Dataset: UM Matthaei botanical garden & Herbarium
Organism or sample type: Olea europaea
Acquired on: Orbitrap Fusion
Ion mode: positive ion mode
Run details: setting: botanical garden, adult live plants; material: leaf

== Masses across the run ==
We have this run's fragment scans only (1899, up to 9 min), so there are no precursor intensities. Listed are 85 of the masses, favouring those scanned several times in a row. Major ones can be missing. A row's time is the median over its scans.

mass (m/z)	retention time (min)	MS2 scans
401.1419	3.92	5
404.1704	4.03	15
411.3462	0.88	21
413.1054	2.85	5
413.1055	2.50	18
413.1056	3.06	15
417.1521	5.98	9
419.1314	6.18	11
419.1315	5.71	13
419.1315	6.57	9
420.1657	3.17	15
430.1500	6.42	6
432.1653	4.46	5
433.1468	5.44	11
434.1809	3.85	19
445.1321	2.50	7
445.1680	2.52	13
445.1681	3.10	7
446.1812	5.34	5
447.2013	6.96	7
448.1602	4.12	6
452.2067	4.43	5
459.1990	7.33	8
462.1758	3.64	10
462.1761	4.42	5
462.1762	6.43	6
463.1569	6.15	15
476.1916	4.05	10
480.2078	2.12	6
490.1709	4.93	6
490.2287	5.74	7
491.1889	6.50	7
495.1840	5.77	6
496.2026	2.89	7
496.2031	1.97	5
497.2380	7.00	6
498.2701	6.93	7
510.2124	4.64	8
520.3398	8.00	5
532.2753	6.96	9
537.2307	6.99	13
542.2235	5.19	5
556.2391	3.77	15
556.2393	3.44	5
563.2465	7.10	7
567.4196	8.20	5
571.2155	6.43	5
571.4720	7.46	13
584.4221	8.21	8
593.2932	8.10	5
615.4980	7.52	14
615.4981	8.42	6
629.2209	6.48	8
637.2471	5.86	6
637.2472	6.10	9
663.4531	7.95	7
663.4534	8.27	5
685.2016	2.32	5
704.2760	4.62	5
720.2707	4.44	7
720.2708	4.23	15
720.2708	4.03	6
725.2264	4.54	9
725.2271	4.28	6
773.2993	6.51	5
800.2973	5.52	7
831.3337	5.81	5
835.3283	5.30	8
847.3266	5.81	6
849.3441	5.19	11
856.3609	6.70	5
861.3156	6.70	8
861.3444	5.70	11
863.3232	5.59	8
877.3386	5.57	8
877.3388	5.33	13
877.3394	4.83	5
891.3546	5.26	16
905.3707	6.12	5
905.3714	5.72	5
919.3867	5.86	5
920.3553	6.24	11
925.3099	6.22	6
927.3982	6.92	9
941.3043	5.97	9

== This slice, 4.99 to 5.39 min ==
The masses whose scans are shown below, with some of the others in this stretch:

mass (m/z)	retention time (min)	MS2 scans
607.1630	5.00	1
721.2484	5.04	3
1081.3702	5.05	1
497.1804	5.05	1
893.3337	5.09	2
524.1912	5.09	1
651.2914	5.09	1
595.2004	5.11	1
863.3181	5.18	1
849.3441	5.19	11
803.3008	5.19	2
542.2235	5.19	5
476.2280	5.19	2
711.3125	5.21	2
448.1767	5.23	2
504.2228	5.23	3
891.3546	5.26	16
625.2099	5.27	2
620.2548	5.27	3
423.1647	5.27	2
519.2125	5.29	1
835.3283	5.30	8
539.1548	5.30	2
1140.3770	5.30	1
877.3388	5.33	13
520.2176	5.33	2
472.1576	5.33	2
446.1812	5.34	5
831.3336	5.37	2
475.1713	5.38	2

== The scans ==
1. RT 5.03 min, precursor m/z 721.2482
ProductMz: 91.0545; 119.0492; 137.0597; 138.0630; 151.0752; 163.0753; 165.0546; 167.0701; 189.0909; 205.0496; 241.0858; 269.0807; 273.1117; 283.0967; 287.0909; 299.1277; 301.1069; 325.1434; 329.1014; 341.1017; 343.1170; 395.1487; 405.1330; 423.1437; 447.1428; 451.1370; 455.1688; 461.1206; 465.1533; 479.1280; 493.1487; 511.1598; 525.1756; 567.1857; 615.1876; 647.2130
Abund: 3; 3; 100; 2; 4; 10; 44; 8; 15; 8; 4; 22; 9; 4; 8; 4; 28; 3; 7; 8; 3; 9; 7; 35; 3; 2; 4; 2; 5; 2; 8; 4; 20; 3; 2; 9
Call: Ranked ion formulas (unconfirmed): C38H41O14+, score 0.54. The first would be C38H40O14 as [M+H]+. Under C38H41O14+: assigned ions: 647.2130 C35H35O12+, 525.1756 C28H29O10+, 493.1487 C27H25O9+, 465.1533 C26H25O8+, 455.1688 C25H27O8+, 423.1437 C24H23O7+, 405.1330 C24H21O6+, 395.1487 C23H23O6+, 341.1017 C19H17O6+, 329.1014 C18H17O6+, 301.1069 C17H17O5+, 287.0909 C16H15O5+, 273.1117 C16H17O4+, 269.0807 C16H13O4+, 241.0858 C15H13O3+, 205.0496 C11H9O4+, 189.0909 C12H13O2+, 167.0701 C9H11O3+, 165.0546 C9H9O3+, 163.0753 C10H11O2+, 151.0752 C9H11O2+. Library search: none.

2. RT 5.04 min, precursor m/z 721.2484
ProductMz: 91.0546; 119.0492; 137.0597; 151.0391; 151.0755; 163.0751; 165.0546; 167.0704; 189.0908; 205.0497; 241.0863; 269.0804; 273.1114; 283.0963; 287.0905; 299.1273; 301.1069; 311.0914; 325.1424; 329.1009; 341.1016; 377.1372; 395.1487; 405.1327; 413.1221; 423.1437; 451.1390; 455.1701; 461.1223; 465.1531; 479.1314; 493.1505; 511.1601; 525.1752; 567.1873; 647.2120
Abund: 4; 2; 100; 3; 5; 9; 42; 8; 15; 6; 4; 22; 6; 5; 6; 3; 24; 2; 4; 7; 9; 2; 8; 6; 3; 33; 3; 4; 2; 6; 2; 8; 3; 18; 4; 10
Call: Ranked ion formulas (unconfirmed): C38H41O14+, score 0.57. The first would be C38H40O14 as [M+H]+. Under C38H41O14+: peaks explained: 647.2120 C35H35O12+, 567.1873 C30H31O11+, 525.1752 C28H29O10+, 493.1505 C27H25O9+, 465.1531 C26H25O8+, 455.1701 C25H27O8+, 423.1437 C24H23O7+, 405.1327 C24H21O6+, 395.1487 C23H23O6+, 341.1016 C19H17O6+, 301.1069 C17H17O5+, 287.0905 C16H15O5+, 283.0963 C17H15O4+, 273.1114 C16H17O4+, 269.0804 C16H13O4+, 241.0863 C15H13O3+, 205.0497 C11H9O4+, 189.0908 C12H13O2+, 167.0704 C9H11O3+, 165.0546 C9H9O3+, 163.0751 C10H11O2+, 151.0755 C9H11O2+. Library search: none.

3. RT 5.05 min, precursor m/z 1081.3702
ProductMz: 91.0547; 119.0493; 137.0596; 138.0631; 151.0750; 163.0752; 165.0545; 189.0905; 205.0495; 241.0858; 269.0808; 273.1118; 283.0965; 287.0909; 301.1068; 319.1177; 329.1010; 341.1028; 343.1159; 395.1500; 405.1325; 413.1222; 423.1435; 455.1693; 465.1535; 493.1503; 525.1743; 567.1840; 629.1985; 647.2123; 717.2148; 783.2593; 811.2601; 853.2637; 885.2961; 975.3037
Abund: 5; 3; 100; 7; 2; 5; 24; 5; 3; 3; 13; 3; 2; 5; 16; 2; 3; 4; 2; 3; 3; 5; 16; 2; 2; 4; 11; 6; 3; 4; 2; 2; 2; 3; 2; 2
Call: Low-mass fragments fit 91.0547 C7H7+. Formula: undetermined. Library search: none.

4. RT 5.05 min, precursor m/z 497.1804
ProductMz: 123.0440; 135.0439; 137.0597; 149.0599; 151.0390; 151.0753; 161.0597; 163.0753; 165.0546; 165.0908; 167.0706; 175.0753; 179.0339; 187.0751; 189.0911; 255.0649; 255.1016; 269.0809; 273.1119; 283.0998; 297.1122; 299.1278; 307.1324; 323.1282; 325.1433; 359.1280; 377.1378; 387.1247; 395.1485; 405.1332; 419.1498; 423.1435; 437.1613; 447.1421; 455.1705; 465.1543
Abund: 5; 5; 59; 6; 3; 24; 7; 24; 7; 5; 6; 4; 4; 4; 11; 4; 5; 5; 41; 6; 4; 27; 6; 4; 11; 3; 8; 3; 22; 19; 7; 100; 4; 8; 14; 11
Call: Best ion formula, uncertain: C27H29O9+.
Assigned peaks:
123.0440 C7H7O2+
135.0439 C8H7O2+
149.0599 C9H9O2+
151.0753 C9H11O2+
161.0597 C10H9O2+
163.0753 C10H11O2+
165.0546 C9H9O3+
165.0908 C10H13O2+
167.0706 C9H11O3+
175.0753 C11H11O2+
179.0339 C9H7O4+
187.0751 C12H11O2+
189.0911 C12H13O2+
255.1016 C16H15O3+
269.0809 C16H13O4+
273.1119 C16H17O4+
299.1278 C18H19O4+ loss of C9H10O5
307.1324 C20H19O3+ loss of C7H10O6
325.1433 C20H21O4+ loss of C7H8O5
377.1378 C23H21O5+ loss of C4H8O4
395.1485 C23H23O6+ loss of C4H6O3
405.1332 C24H21O6+ loss of C3H8O3
419.1498 C25H23O6+ loss of C2H6O3
423.1435 C24H23O7+ loss of C3H6O2
455.1705 C25H27O8+ loss of C2H2O
465.1543 C26H25O8+ loss of CH4O

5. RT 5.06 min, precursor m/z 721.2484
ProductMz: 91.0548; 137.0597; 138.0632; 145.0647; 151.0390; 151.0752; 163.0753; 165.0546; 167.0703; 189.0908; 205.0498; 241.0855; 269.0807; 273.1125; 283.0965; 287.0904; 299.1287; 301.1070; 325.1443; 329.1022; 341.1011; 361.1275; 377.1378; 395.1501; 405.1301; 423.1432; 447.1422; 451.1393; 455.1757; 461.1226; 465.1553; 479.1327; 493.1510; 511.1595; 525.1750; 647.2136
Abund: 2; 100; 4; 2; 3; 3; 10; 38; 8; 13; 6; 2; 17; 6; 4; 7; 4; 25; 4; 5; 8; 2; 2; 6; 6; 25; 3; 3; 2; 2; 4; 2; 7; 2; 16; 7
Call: Low-mass fragments fit 167.0703 C9H11O3+. Formula: undetermined. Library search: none.

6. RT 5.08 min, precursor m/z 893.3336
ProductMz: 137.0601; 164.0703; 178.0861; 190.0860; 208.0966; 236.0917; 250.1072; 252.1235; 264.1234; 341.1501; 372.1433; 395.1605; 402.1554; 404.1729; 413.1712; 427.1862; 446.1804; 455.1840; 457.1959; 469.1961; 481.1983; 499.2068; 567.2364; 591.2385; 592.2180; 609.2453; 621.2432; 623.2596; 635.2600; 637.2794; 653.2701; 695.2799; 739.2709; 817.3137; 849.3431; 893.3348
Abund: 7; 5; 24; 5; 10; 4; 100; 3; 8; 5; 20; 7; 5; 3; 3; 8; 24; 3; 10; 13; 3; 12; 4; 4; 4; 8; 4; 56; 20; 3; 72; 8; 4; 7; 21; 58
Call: Losses from the precursor: CO2 to 849.3431. Formula: undetermined. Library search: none.

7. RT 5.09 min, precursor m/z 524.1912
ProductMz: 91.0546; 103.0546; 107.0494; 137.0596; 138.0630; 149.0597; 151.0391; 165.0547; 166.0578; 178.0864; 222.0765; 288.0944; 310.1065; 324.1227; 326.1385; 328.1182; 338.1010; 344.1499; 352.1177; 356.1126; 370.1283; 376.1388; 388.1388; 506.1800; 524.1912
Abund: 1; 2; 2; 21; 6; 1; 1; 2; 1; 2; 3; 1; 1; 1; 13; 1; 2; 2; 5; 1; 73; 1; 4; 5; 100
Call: Best ion formula, uncertain: C28H30NO9+.
Assigned peaks:
326.1385 C19H20NO4+ loss of C9H10O5
352.1177 C20H18NO5+ loss of C8H12O4
370.1283 C20H20NO6+ loss of C8H10O3
388.1388 C20H22NO7+ loss of C8H8O2
506.1800 C28H28NO8+ loss of H2O
524.1912 precursor

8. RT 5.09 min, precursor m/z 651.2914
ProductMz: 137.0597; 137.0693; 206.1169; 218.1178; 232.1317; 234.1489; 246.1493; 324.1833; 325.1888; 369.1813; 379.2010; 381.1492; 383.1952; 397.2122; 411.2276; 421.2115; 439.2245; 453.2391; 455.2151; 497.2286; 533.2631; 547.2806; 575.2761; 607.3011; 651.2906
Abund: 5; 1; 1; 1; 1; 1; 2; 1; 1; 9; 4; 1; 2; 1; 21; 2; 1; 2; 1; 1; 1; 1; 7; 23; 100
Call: Losses from the precursor: CO2 to 607.3011. Formula: undetermined. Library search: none.

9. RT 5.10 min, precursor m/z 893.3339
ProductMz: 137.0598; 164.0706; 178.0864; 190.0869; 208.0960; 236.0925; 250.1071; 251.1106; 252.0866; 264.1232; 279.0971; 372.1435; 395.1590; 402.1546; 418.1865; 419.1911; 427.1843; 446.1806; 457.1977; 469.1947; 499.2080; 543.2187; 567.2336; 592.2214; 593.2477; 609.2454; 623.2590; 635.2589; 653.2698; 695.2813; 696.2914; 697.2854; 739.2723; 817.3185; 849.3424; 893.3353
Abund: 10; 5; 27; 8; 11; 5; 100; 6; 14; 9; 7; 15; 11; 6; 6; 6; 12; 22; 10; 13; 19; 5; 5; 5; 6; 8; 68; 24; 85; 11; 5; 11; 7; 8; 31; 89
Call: Losses from the precursor: CO2 to 849.3424. Formula: undetermined. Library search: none.

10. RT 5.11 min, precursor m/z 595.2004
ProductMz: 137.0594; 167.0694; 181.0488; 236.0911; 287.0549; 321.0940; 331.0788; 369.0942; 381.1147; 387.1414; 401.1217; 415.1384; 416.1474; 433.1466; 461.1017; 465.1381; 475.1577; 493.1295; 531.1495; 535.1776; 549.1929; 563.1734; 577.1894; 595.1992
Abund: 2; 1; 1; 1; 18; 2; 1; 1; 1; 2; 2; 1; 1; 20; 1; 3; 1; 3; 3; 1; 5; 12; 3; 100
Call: Ion C26H36NaO14+, likely [M+Na]+ of C26H36O14; structure open.
Assigned peaks:
287.0549 C15H11O6+
321.0940 C14H18NaO7+
369.0942 C18H18NaO7+
381.1147 C16H22NaO9+
387.1414 C19H24NaO7+
401.1217 C19H22NaO8+ loss of C7H14O6
433.1466 C20H26NaO9+ loss of C6H10O5
465.1381 C22H25O11+
475.1577 C22H28NaO10+ loss of C4H8O4
549.1929 C25H34NaO12+ loss of CH2O2
563.1734 C25H32NaO13+ loss of CH4O
577.1894 C26H34NaO13+ loss of H2O
595.1992 precursor

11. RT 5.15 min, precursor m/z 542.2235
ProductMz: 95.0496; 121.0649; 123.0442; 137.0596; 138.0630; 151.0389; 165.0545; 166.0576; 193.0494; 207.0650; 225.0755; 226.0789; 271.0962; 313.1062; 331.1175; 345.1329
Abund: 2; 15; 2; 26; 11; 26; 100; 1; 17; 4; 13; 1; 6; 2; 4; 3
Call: Tentatively Ligstroside, CC=C1C(OC2OC(CO)C(O)C(O)C2O)OC=C(C(=O)OC)C1CC(=O)OCCc1ccc(O)cc1 or a related isomer (C25H32O12, [M+NH4]+). Likely class: Prenol lipids.
Assigned peaks:
121.0649 C8H9O+
151.0389 C8H7O3+
165.0545 C9H9O3+
193.0494 C10H9O4+
225.0755 C11H13O5+
271.0962 C16H15O4+
Possible structures for C25H32O12 [M+NH4]+ (probability):
Ligstroside, CC=C1C(OC2OC(CO)C(O)C(O)C2O)OC=C(C(=O)OC)C1CC(=O)OCCc1ccc(O)cc1 24%
CC=C1C(OC2OC(CO)C(O)C(O)C2O)OC=C(C(=O)OC)C1CC(=O)Oc1ccc(CCO)cc1 9%
none of these 67%

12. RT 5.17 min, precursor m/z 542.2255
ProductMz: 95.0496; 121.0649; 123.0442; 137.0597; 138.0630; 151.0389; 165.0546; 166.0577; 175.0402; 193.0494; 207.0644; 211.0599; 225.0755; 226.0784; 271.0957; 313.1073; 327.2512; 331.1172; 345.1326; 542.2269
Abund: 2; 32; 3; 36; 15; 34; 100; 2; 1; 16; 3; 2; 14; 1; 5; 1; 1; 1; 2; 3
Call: Tentatively Ligstroside, CC=C1C(OC2OC(CO)C(O)C(O)C2O)OC=C(C(=O)OC)C1CC(=O)OCCc1ccc(O)cc1 or a related isomer (C25H32O12, [M+NH4]+). Likely class: Prenol lipids.
Assigned peaks:
121.0649 C8H9O+
151.0389 C8H7O3+
165.0546 C9H9O3+
193.0494 C10H9O4+
225.0755 C11H13O5+
271.0957 C16H15O4+
542.2269 precursor
Possible structures for C25H32O12 [M+NH4]+ (probability):
Ligstroside, CC=C1C(OC2OC(CO)C(O)C(O)C2O)OC=C(C(=O)OC)C1CC(=O)OCCc1ccc(O)cc1 24%
CC=C1C(OC2OC(CO)C(O)C(O)C2O)OC=C(C(=O)OC)C1CC(=O)Oc1ccc(CCO)cc1 9%
none of these 67%

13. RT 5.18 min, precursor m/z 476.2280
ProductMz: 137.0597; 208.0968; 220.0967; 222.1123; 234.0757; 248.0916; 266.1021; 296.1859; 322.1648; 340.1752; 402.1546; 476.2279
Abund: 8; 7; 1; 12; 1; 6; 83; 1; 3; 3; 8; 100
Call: Best ion formula, uncertain: C25H34NO8+. This ion alone may not settle the call.
Assigned peaks:
208.0968 C11H14NO3+
222.1123 C12H16NO3+
248.0916 C13H14NO4+
266.1021 C13H16NO5+
402.1546 C21H24NO7+ loss of C4H10O
476.2279 precursor

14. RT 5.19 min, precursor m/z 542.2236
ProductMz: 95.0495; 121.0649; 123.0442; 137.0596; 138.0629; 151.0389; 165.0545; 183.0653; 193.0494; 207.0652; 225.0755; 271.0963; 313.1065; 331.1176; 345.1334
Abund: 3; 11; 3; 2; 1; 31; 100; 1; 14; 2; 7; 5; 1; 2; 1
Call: Tentatively Ligstroside, CC=C1C(OC2OC(CO)C(O)C(O)C2O)OC=C(C(=O)OC)C1CC(=O)OCCc1ccc(O)cc1 or a related isomer (C25H32O12, [M+NH4]+). Likely class: Prenol lipids.
Assigned peaks:
121.0649 C8H9O+
151.0389 C8H7O3+
165.0545 C9H9O3+
193.0494 C10H9O4+
225.0755 C11H13O5+
271.0963 C16H15O4+
Possible structures for C25H32O12 [M+NH4]+ (probability):
Ligstroside, CC=C1C(OC2OC(CO)C(O)C(O)C2O)OC=C(C(=O)OC)C1CC(=O)OCCc1ccc(O)cc1 24%
CC=C1C(OC2OC(CO)C(O)C(O)C2O)OC=C(C(=O)OC)C1CC(=O)Oc1ccc(CCO)cc1 9%
none of these 67%

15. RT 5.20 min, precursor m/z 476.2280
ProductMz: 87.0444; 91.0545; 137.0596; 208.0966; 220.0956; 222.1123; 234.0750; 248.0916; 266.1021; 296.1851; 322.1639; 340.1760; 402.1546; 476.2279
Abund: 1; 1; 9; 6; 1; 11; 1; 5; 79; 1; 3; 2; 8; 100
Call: Best ion formula, uncertain: C25H34NO8+. This ion alone may not settle the call.
Assigned peaks:
208.0966 C11H14NO3+
222.1123 C12H16NO3+
248.0916 C13H14NO4+
266.1021 C13H16NO5+
402.1546 C21H24NO7+ loss of C4H10O
476.2279 precursor

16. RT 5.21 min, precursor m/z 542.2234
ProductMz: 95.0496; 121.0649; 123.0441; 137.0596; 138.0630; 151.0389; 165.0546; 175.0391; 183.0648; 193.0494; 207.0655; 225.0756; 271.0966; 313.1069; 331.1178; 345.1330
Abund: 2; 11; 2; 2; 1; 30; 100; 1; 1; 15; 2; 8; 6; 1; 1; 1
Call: Tentatively Ligstroside, CC=C1C(OC2OC(CO)C(O)C(O)C2O)OC=C(C(=O)OC)C1CC(=O)OCCc1ccc(O)cc1 or a related isomer (C25H32O12, [M+NH4]+). Likely class: Prenol lipids.
Assigned peaks:
121.0649 C8H9O+
151.0389 C8H7O3+
165.0546 C9H9O3+
193.0494 C10H9O4+
225.0756 C11H13O5+
271.0966 C16H15O4+
Possible structures for C25H32O12 [M+NH4]+ (probability):
Ligstroside, CC=C1C(OC2OC(CO)C(O)C(O)C2O)OC=C(C(=O)OC)C1CC(=O)OCCc1ccc(O)cc1 24%
CC=C1C(OC2OC(CO)C(O)C(O)C2O)OC=C(C(=O)OC)C1CC(=O)Oc1ccc(CCO)cc1 9%
none of these 67%

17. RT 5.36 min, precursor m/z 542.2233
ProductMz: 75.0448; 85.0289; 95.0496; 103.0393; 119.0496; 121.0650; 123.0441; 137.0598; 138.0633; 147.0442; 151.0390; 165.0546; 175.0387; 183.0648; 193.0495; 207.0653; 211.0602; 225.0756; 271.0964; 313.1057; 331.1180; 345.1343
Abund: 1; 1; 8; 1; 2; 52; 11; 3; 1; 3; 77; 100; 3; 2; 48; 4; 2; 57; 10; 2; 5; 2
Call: Tentatively Ligstroside, CC=C1C(OC2OC(CO)C(O)C(O)C2O)OC=C(C(=O)OC)C1CC(=O)OCCc1ccc(O)cc1 or a related isomer (C25H32O12, [M+NH4]+). Likely class: Prenol lipids.
Assigned peaks:
95.0496 C6H7O+
121.0650 C8H9O+
123.0441 C7H7O2+
151.0390 C8H7O3+
165.0546 C9H9O3+
193.0495 C10H9O4+
207.0653 C11H11O4+
225.0756 C11H13O5+
271.0964 C16H15O4+
331.1180 C18H19O6+
Possible structures for C25H32O12 [M+NH4]+ (probability):
Ligstroside, CC=C1C(OC2OC(CO)C(O)C(O)C2O)OC=C(C(=O)OC)C1CC(=O)OCCc1ccc(O)cc1 24%
CC=C1C(OC2OC(CO)C(O)C(O)C2O)OC=C(C(=O)OC)C1CC(=O)Oc1ccc(CCO)cc1 9%
none of these 67%

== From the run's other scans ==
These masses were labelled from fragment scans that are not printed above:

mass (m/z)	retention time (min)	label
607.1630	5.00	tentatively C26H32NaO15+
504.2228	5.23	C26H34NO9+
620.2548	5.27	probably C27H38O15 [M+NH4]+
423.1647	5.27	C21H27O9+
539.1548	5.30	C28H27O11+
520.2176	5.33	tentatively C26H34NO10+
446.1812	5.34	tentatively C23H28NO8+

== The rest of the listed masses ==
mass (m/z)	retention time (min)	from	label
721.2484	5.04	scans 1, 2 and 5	unknown
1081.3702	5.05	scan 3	unknown
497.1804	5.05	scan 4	tentatively C27H29O9+
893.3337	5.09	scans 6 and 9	unknown
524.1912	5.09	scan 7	tentatively C28H30NO9+
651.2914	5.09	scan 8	unknown
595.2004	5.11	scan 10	probably C26H36O14 [M+Na]+
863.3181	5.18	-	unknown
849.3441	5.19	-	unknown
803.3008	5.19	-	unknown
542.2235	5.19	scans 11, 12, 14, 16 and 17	tentatively Ligstroside or an isomer, C25H32O12 [M+NH4]+
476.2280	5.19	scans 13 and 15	tentatively C25H34NO8+
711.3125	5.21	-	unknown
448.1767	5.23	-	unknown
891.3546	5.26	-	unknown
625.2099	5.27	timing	probably [M+Na]+ of the molecule that gives 620.2548 (C27H38O15)
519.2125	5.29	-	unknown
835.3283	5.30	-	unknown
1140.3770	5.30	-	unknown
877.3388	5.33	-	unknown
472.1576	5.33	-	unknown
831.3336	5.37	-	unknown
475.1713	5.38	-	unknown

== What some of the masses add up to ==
- At 5.27 min, 2 masses probably come from one molecule, C27H38O15: 620.2548 [M+NH4]+ and 625.2099 [M+Na]+.